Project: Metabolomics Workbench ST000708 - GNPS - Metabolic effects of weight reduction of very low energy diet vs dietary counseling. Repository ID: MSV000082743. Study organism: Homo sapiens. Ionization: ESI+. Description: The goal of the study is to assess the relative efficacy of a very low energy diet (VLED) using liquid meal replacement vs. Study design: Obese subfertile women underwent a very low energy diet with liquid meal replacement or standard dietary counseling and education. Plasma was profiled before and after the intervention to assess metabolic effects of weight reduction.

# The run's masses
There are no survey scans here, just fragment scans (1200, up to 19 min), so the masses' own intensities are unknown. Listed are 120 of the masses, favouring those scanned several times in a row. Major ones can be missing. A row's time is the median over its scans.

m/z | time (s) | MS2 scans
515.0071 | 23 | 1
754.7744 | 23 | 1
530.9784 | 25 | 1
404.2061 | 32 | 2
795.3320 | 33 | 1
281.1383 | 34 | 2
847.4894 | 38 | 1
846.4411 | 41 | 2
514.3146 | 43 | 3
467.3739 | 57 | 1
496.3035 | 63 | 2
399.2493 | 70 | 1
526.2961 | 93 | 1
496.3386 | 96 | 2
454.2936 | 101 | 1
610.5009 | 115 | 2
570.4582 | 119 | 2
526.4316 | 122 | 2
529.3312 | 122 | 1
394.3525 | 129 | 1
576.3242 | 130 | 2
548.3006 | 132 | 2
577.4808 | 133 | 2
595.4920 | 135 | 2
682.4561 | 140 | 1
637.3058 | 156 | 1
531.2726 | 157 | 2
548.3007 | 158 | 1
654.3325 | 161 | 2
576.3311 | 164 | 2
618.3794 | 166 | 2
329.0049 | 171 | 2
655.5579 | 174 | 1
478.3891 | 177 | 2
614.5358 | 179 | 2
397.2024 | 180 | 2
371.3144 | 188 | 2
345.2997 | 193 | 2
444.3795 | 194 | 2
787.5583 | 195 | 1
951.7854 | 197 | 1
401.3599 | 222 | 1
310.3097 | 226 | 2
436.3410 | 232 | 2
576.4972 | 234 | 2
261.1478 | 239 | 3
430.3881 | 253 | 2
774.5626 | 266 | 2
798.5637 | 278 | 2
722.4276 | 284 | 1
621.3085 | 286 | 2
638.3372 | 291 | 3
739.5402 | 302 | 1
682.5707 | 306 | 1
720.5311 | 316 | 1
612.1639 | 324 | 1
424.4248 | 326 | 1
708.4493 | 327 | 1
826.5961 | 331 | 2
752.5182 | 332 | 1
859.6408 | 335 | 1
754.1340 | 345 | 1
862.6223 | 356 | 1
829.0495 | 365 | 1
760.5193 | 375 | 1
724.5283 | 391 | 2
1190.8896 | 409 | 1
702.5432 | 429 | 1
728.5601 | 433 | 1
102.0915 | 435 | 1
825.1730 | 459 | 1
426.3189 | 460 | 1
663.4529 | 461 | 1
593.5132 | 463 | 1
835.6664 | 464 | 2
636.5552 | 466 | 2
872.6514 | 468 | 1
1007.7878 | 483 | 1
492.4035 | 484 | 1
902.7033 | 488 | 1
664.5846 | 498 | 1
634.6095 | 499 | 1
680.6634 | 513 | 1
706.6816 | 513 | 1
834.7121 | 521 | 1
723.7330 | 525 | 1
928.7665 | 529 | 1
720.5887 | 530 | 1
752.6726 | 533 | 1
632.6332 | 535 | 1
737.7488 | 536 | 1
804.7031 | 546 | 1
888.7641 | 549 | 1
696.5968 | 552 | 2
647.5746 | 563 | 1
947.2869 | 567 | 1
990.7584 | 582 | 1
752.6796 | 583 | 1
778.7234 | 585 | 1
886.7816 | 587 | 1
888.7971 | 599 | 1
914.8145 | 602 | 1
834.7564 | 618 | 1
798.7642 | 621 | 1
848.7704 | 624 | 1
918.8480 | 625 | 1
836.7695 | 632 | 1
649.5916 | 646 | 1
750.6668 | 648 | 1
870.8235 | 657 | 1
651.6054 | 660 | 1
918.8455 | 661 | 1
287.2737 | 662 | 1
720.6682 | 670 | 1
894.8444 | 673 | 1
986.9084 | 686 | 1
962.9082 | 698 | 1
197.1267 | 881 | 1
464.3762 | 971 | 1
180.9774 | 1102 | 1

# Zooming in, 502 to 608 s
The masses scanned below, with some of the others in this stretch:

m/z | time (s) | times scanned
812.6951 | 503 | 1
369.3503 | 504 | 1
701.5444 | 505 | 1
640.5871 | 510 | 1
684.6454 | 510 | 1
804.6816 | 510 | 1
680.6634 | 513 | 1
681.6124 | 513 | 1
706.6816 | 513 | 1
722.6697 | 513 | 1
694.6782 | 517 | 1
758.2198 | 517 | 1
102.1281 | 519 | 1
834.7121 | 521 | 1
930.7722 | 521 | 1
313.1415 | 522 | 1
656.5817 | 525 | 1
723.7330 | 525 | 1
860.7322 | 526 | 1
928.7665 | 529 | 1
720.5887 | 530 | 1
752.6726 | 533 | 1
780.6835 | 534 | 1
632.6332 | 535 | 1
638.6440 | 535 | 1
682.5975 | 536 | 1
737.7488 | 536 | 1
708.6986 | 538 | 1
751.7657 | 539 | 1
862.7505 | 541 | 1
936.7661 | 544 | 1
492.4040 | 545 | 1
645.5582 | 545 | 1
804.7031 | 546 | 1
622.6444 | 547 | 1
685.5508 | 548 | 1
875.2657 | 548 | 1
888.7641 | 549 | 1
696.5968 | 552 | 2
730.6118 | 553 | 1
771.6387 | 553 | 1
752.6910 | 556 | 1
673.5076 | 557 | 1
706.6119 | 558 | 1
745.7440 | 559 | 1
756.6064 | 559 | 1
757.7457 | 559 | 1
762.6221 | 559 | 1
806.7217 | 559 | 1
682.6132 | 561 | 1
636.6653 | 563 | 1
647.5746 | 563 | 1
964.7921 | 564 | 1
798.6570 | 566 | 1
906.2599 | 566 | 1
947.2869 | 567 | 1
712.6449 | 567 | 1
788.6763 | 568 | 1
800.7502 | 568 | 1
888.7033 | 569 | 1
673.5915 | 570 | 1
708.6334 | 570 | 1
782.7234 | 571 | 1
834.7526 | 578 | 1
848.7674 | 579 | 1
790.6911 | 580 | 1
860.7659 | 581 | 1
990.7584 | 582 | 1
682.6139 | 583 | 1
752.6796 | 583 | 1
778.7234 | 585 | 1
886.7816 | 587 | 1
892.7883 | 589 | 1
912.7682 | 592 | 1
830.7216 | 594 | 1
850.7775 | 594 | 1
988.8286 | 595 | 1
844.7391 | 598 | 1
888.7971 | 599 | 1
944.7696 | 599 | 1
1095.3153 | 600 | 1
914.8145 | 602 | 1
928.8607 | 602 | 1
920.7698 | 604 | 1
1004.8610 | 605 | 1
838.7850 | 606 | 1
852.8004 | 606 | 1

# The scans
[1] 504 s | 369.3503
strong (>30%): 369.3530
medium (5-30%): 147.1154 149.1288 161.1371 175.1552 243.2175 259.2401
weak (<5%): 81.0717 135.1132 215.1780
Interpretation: Best ion formula, uncertain: C27H45+.

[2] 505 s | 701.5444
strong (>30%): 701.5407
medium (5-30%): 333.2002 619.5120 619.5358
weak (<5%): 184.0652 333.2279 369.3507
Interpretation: Ranked ion formulas (unconfirmed): C42H73N2O6+, score 0.28.

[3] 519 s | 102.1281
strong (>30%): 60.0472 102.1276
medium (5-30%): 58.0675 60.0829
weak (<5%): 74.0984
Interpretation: Best ion formula, uncertain: C6H16N+. Much of the strong signal is not assigned to this ion.

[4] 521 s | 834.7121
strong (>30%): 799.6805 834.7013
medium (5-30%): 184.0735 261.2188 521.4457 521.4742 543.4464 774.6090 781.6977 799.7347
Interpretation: Best ion formula, uncertain: C51H96NO7+.

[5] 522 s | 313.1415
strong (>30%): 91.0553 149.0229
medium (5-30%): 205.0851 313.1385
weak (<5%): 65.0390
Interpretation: Fragments: 149.0229 C8H5O3+, 91.0553 C7H7+. [M+H]+ of C19H20O4; probably Benzyl butyl phthalate, CCCCOC(=O)c1ccccc1C(=O)OCc1ccccc1 or a near isomer. Confidence 0.81. Likely class: Benzene and substituted derivatives.
Possible structures for C19H20O4 [M+H]+ (probability):
- 45% Benzyl butyl phthalate, CCCCOC(=O)c1ccccc1C(=O)OCc1ccccc1
- 55% something else

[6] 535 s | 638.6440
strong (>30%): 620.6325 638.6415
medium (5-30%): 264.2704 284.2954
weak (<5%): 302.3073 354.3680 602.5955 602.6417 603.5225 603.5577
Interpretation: Losses from the precursor: H2O to 620.6325. Likely the lipid Cer 41:0;O2 (C41H83NO3, [M+H]+). Confidence 0.79.

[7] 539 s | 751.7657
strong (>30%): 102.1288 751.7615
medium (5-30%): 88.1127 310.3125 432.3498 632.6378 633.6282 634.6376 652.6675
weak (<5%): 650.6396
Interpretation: Low-mass fragments fit 102.1288 C6H16N+, 88.1127 C5H14N+. Ranked ion formulas (unconfirmed): C48H99N2O3+, score 0.12.

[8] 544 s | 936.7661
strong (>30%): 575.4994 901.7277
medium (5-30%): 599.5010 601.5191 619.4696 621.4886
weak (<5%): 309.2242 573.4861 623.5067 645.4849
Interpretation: Losses from the precursor: H2O + NH3 to 901.7277. Assigned product ions: 901.7277 C59H97O6+, 601.5191 C39H69O4+, 599.5010 C39H67O4+. Best ion formula, uncertain: C59H102NO7+.

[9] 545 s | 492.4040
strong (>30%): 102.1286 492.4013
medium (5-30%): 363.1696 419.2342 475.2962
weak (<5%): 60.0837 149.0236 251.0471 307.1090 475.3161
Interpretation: Low-mass fragments fit 102.1286 C6H16N+. Ranked ion formulas (unconfirmed): C30H54NO4+, score 0.40.

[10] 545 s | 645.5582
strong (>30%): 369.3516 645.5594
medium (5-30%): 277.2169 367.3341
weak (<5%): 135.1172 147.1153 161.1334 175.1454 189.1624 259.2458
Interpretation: Assigned ions: 369.3516 C27H45+, 277.2169 C18H29O2+. Tentatively the lipid CE 18:4 (C45H72O2, [M+H]+). Confidence 0.60.

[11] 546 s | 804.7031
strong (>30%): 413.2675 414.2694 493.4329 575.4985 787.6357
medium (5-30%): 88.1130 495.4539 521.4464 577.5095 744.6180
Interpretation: Best ion formula, uncertain: C50H94NO6+. This scan alone may not settle the call.

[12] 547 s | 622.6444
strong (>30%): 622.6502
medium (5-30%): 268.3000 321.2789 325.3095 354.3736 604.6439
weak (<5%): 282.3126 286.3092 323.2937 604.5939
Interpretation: Assigned ions: 354.3736 C23H48NO+, 325.3095 C21H41O2+, 268.3000 C18H38N+. Likely formula C41H83NO2 ([M+H]+, ion C41H84NO2+). Confidence 0.98.
Possible structures for C41H83NO2 [M+H]+ (probability):
- 18% CCCCCCCCCCCCCCCCCCCCCCC(=O)NC(C)C(O)CCCCCCCCCCCCCCC (in silico)
- 82% something else

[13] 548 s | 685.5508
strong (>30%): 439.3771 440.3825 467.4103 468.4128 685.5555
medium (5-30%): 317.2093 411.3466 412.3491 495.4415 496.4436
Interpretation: The ion is C45H74NaO3+. Another ion of the same compound would help confirm this. Much of the strong signal is not assigned to this ion.

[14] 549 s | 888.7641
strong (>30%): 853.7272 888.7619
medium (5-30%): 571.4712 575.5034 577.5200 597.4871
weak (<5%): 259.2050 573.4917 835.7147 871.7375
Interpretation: Losses from the precursor: H2O + NH3 to 853.7272. Peaks explained: 853.7272 C55H97O6+, 577.5200 C37H69O4+. Likely formula C55H98O7 ([M+NH4]+, ion C55H102NO7+). Confidence 0.97. Likely class: Glycerolipids.

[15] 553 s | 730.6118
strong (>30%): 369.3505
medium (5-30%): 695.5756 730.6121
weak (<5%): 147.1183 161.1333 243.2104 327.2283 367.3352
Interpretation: Losses from the precursor: H2O + NH3 to 695.5756. Assigned product ions: 695.5756 C49H75O2+, 369.3505 C27H45+. Likely the lipid CE 22:6;O (C49H76O3, [M+NH4]+). Confidence 0.85.

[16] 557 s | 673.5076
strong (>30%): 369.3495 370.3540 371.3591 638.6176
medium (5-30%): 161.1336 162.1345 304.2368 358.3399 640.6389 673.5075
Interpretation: Reads as inorganic or metal-containing ion. This scan alone may not settle the call. Confidence 0.74.

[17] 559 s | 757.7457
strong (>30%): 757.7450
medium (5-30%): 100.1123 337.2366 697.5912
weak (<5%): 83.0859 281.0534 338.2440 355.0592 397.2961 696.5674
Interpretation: Low-mass fragments fit 100.1123 C6H14N+, 83.0859 C6H11+.

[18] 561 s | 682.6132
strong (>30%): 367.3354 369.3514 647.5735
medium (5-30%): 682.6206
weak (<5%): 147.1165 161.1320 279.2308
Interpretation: Fragments: 647.5735 C45H75O2+, 369.3514 C27H45+. Lipid CE 18:2;O (C45H76O3, [M+NH4]+); chains and positions are not fixed. Confidence 0.96.

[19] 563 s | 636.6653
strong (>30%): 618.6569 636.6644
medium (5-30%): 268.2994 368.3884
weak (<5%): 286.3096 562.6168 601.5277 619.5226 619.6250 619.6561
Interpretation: Losses from the precursor: H2O to 618.6569. Peaks explained: 618.6569 C42H84NO+, 268.2994 C18H38N+. [M+H]+ of C42H85NO2; a weak lead is N-[(2S,3R)-3-hydroxyoctadecan-2-yl]tetracosanamide, CCCCCCCCCCCCCCCCCCCCCCCC(=O)NC(C)C(O)CCCCCCCCCCCCCCC or something close to it. Confidence 0.53.

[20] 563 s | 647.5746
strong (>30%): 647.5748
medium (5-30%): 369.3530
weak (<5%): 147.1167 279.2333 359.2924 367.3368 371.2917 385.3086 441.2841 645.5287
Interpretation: Comes out with scan 18, and together they fit one molecule, C45H76O3, as [M+NH4]+ there and [M+H-H2O]+ here. Going by this scan only: Assigned ions: 369.3530 C27H45+, 279.2333 C18H31O2+. Tentatively the lipid CE 18:3 (C45H74O2, [M+H]+). Confidence 0.51.

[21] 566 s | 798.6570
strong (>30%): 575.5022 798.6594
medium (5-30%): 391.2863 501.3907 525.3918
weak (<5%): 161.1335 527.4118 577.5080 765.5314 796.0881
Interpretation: Peaks explained: 575.5022 C37H67O4+, 527.4118 C34H55O4+, 525.3918 C34H53O4+, 391.2863 C24H39O4+. Best ion formula, uncertain: C50H88NO6+.

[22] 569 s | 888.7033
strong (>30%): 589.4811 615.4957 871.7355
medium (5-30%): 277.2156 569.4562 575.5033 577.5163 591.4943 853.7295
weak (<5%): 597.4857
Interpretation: Fragment formulas: 615.4957 C39H67O5+, 589.4811 C37H65O5+, 577.5163 C37H69O4+, 575.5033 C37H67O4+, 569.4562 C37H61O4+, 277.2156 C18H29O2+. The ion is C57H94NO6+. Confidence 0.98. Likely class: Glycerolipids.

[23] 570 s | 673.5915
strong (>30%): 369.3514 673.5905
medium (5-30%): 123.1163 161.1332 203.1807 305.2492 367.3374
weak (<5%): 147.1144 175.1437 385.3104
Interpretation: Ranked ion formulas (unconfirmed): C47H77O2+, score 0.86. If right, neutral C47H76O2, [M+H]+. Under C47H77O2+: assigned ions: 369.3514 C27H45+, 367.3374 C27H43+, 305.2492 C20H33O2+, 161.1332 C12H17+.

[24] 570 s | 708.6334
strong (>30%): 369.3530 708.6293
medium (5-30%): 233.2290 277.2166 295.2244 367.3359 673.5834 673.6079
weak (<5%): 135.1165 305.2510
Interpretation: Assigned product ions: 369.3530 C27H45+, 367.3359 C27H43+, 277.2166 C18H29O2+, 135.1165 C10H15+. Likely formula C47H78O3 ([M+NH4]+, ion C47H82NO3+). Confidence 0.97. Likely class: Steroids and steroid derivatives.

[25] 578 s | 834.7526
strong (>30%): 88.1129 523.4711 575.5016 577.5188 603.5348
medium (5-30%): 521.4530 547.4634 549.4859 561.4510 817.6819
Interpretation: Assigned product ions: 575.5016 C37H67O4+, 523.4711 C33H63O4+. Best ion formula, uncertain: C52H100NO6+. Confidence 0.63.

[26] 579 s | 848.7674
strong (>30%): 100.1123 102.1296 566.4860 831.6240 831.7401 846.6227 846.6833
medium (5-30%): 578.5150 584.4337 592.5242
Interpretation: Losses from the precursor: NH3 to 831.7401. Assigned product ions: 831.7401 C53H99O6+, 578.5150 C36H68NO4+. Best ion formula, uncertain: C53H102NO6+.

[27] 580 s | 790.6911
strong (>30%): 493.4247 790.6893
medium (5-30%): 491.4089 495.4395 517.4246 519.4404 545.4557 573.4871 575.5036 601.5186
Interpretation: Lipid: TG 46:3 (C49H88O6, [M+NH4]+).

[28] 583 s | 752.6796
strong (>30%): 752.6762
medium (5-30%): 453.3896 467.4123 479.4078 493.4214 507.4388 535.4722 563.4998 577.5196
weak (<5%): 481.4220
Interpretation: The ion is C46H90NO6+. This scan alone may not settle the call.

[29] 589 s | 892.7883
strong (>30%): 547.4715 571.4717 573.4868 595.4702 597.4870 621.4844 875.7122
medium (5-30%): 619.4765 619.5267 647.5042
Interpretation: Assigned product ions: 619.5267 C39H71O5+, 547.4715 C35H63O4+. Best ion formula, uncertain: C55H106NO7+.

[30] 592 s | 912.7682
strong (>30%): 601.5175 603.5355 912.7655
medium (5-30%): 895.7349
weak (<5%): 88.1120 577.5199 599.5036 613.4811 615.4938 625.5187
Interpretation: Assigned ions: 895.7349 C57H99O7+, 603.5355 C39H71O4+, 601.5175 C39H69O4+. Best ion formula, uncertain: C57H102NO7+.

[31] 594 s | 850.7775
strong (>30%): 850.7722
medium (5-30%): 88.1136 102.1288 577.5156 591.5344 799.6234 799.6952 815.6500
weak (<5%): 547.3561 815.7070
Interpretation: Low-mass fragments fit 102.1288 C6H16N+.

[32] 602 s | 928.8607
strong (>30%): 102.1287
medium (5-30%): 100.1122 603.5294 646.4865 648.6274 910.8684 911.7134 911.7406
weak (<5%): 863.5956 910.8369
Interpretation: Low-mass fragments fit 102.1287 C6H16N+, 100.1122 C6H14N+.

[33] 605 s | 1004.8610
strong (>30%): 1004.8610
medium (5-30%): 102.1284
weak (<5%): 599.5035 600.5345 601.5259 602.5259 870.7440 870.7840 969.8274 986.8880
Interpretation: Losses from the precursor: H2O + NH3 to 969.8274. Peaks explained: 969.8274 C65H109O5+, 870.7840 C63H100N+, 600.5345 C39H70NO3+, 599.5035 C39H67O4+. Best ion formula, uncertain: C65H114NO6+. Confidence 0.76.

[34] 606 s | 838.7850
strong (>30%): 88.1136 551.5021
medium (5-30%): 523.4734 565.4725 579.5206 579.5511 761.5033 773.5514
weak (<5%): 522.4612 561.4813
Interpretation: The ion is C52H104NO6+. This scan alone may not settle the call.

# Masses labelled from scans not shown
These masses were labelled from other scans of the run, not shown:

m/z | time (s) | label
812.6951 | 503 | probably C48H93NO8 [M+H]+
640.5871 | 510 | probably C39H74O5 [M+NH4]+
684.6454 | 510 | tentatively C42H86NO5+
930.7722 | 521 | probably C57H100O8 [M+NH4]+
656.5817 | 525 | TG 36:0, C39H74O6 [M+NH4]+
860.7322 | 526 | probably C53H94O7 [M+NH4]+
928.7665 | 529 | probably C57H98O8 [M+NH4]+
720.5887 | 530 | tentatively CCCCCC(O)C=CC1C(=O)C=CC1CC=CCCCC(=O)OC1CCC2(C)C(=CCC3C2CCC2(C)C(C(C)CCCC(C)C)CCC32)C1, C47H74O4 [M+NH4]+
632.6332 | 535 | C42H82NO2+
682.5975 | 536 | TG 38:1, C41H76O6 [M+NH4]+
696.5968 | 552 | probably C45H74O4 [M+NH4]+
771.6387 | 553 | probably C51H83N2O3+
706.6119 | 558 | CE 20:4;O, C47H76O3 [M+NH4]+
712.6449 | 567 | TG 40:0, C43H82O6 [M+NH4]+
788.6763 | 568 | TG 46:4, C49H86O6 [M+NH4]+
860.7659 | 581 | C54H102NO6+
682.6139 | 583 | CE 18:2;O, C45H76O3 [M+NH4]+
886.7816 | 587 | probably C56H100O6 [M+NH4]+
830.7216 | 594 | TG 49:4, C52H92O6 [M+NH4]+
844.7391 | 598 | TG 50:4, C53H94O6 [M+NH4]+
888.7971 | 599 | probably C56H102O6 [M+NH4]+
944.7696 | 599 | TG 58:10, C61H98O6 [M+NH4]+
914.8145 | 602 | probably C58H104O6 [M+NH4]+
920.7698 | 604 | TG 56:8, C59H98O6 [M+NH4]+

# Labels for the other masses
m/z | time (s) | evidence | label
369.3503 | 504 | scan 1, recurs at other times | tentatively C27H45+ (perhaps background, or a peak's tail)
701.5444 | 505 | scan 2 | unlabelled
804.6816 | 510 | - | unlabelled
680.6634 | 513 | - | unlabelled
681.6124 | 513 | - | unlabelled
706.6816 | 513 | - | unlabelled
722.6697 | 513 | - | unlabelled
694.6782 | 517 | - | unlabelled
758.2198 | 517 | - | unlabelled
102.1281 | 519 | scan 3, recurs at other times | tentatively C6H16N+ (the spectrum may be mixed) (perhaps background, or a peak's tail)
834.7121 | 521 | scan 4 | tentatively C51H96NO7+
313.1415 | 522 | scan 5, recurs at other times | likely Benzyl butyl phthalate or an isomer, C19H20O4 [M+H]+, usually a lab contaminant (perhaps background, or a peak's tail)
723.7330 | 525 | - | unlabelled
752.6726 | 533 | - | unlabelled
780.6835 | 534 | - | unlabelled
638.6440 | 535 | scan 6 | likely Cer 41:0;O2, C41H83NO3 [M+H]+
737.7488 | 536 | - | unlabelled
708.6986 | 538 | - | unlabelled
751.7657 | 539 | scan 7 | unlabelled
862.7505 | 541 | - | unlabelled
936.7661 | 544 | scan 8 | tentatively C59H102NO7+
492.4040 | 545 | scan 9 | unlabelled
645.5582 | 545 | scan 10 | tentatively CE 18:4, C45H72O2 [M+H]+
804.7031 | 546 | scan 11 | tentatively C50H94NO6+
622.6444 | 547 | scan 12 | probably C41H83NO2 [M+H]+
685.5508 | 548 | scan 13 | probably C45H74NaO3+ (the spectrum may be mixed)
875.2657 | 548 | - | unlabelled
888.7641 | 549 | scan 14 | probably C55H98O7 [M+NH4]+
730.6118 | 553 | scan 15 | likely CE 22:6;O, C49H76O3 [M+NH4]+
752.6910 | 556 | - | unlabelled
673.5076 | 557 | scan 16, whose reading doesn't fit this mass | unlabelled
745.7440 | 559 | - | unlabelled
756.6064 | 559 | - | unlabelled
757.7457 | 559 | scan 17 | unlabelled
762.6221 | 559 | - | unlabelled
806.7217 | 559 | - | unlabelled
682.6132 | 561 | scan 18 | CE 18:2;O, C45H76O3 [M+NH4]+
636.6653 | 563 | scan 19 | tentatively N-[(2S,3R)-3-hydroxyoctadecan-2-yl]tetracosanamide or an isomer, C42H85NO2 [M+H]+
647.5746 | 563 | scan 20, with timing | tentatively CE 18:3, C45H74O2 [M+H]+, though it may just be [M+H-H2O]+ of the molecule that gives 682.6132 (CE 18:2;O)
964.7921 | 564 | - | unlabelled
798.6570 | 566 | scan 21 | tentatively C50H88NO6+
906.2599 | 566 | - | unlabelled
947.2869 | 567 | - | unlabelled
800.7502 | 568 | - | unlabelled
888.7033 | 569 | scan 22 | C57H94NO6+
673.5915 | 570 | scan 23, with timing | probably [M+H-H2O]+ of the molecule that gives 708.6334 (C47H78O3)
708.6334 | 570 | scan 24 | probably C47H78O3 [M+NH4]+
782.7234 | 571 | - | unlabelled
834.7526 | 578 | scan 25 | tentatively C52H100NO6+
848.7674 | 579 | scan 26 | tentatively C53H102NO6+
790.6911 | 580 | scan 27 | TG 46:3, C49H88O6 [M+NH4]+
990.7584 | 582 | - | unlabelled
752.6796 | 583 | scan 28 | probably C46H90NO6+
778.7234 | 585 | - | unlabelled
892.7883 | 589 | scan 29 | tentatively C55H106NO7+
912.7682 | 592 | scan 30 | tentatively C57H102NO7+
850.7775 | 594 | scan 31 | unlabelled
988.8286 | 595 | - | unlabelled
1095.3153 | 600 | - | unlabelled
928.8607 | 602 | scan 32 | unlabelled
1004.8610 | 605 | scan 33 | tentatively C65H114NO6+
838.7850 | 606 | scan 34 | probably C52H104NO6+
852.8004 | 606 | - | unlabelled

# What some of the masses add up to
- At 570 s, 2 masses probably come from one molecule, C47H78O3: 708.6334 [M+NH4]+ and 673.5915 [M+H-H2O]+.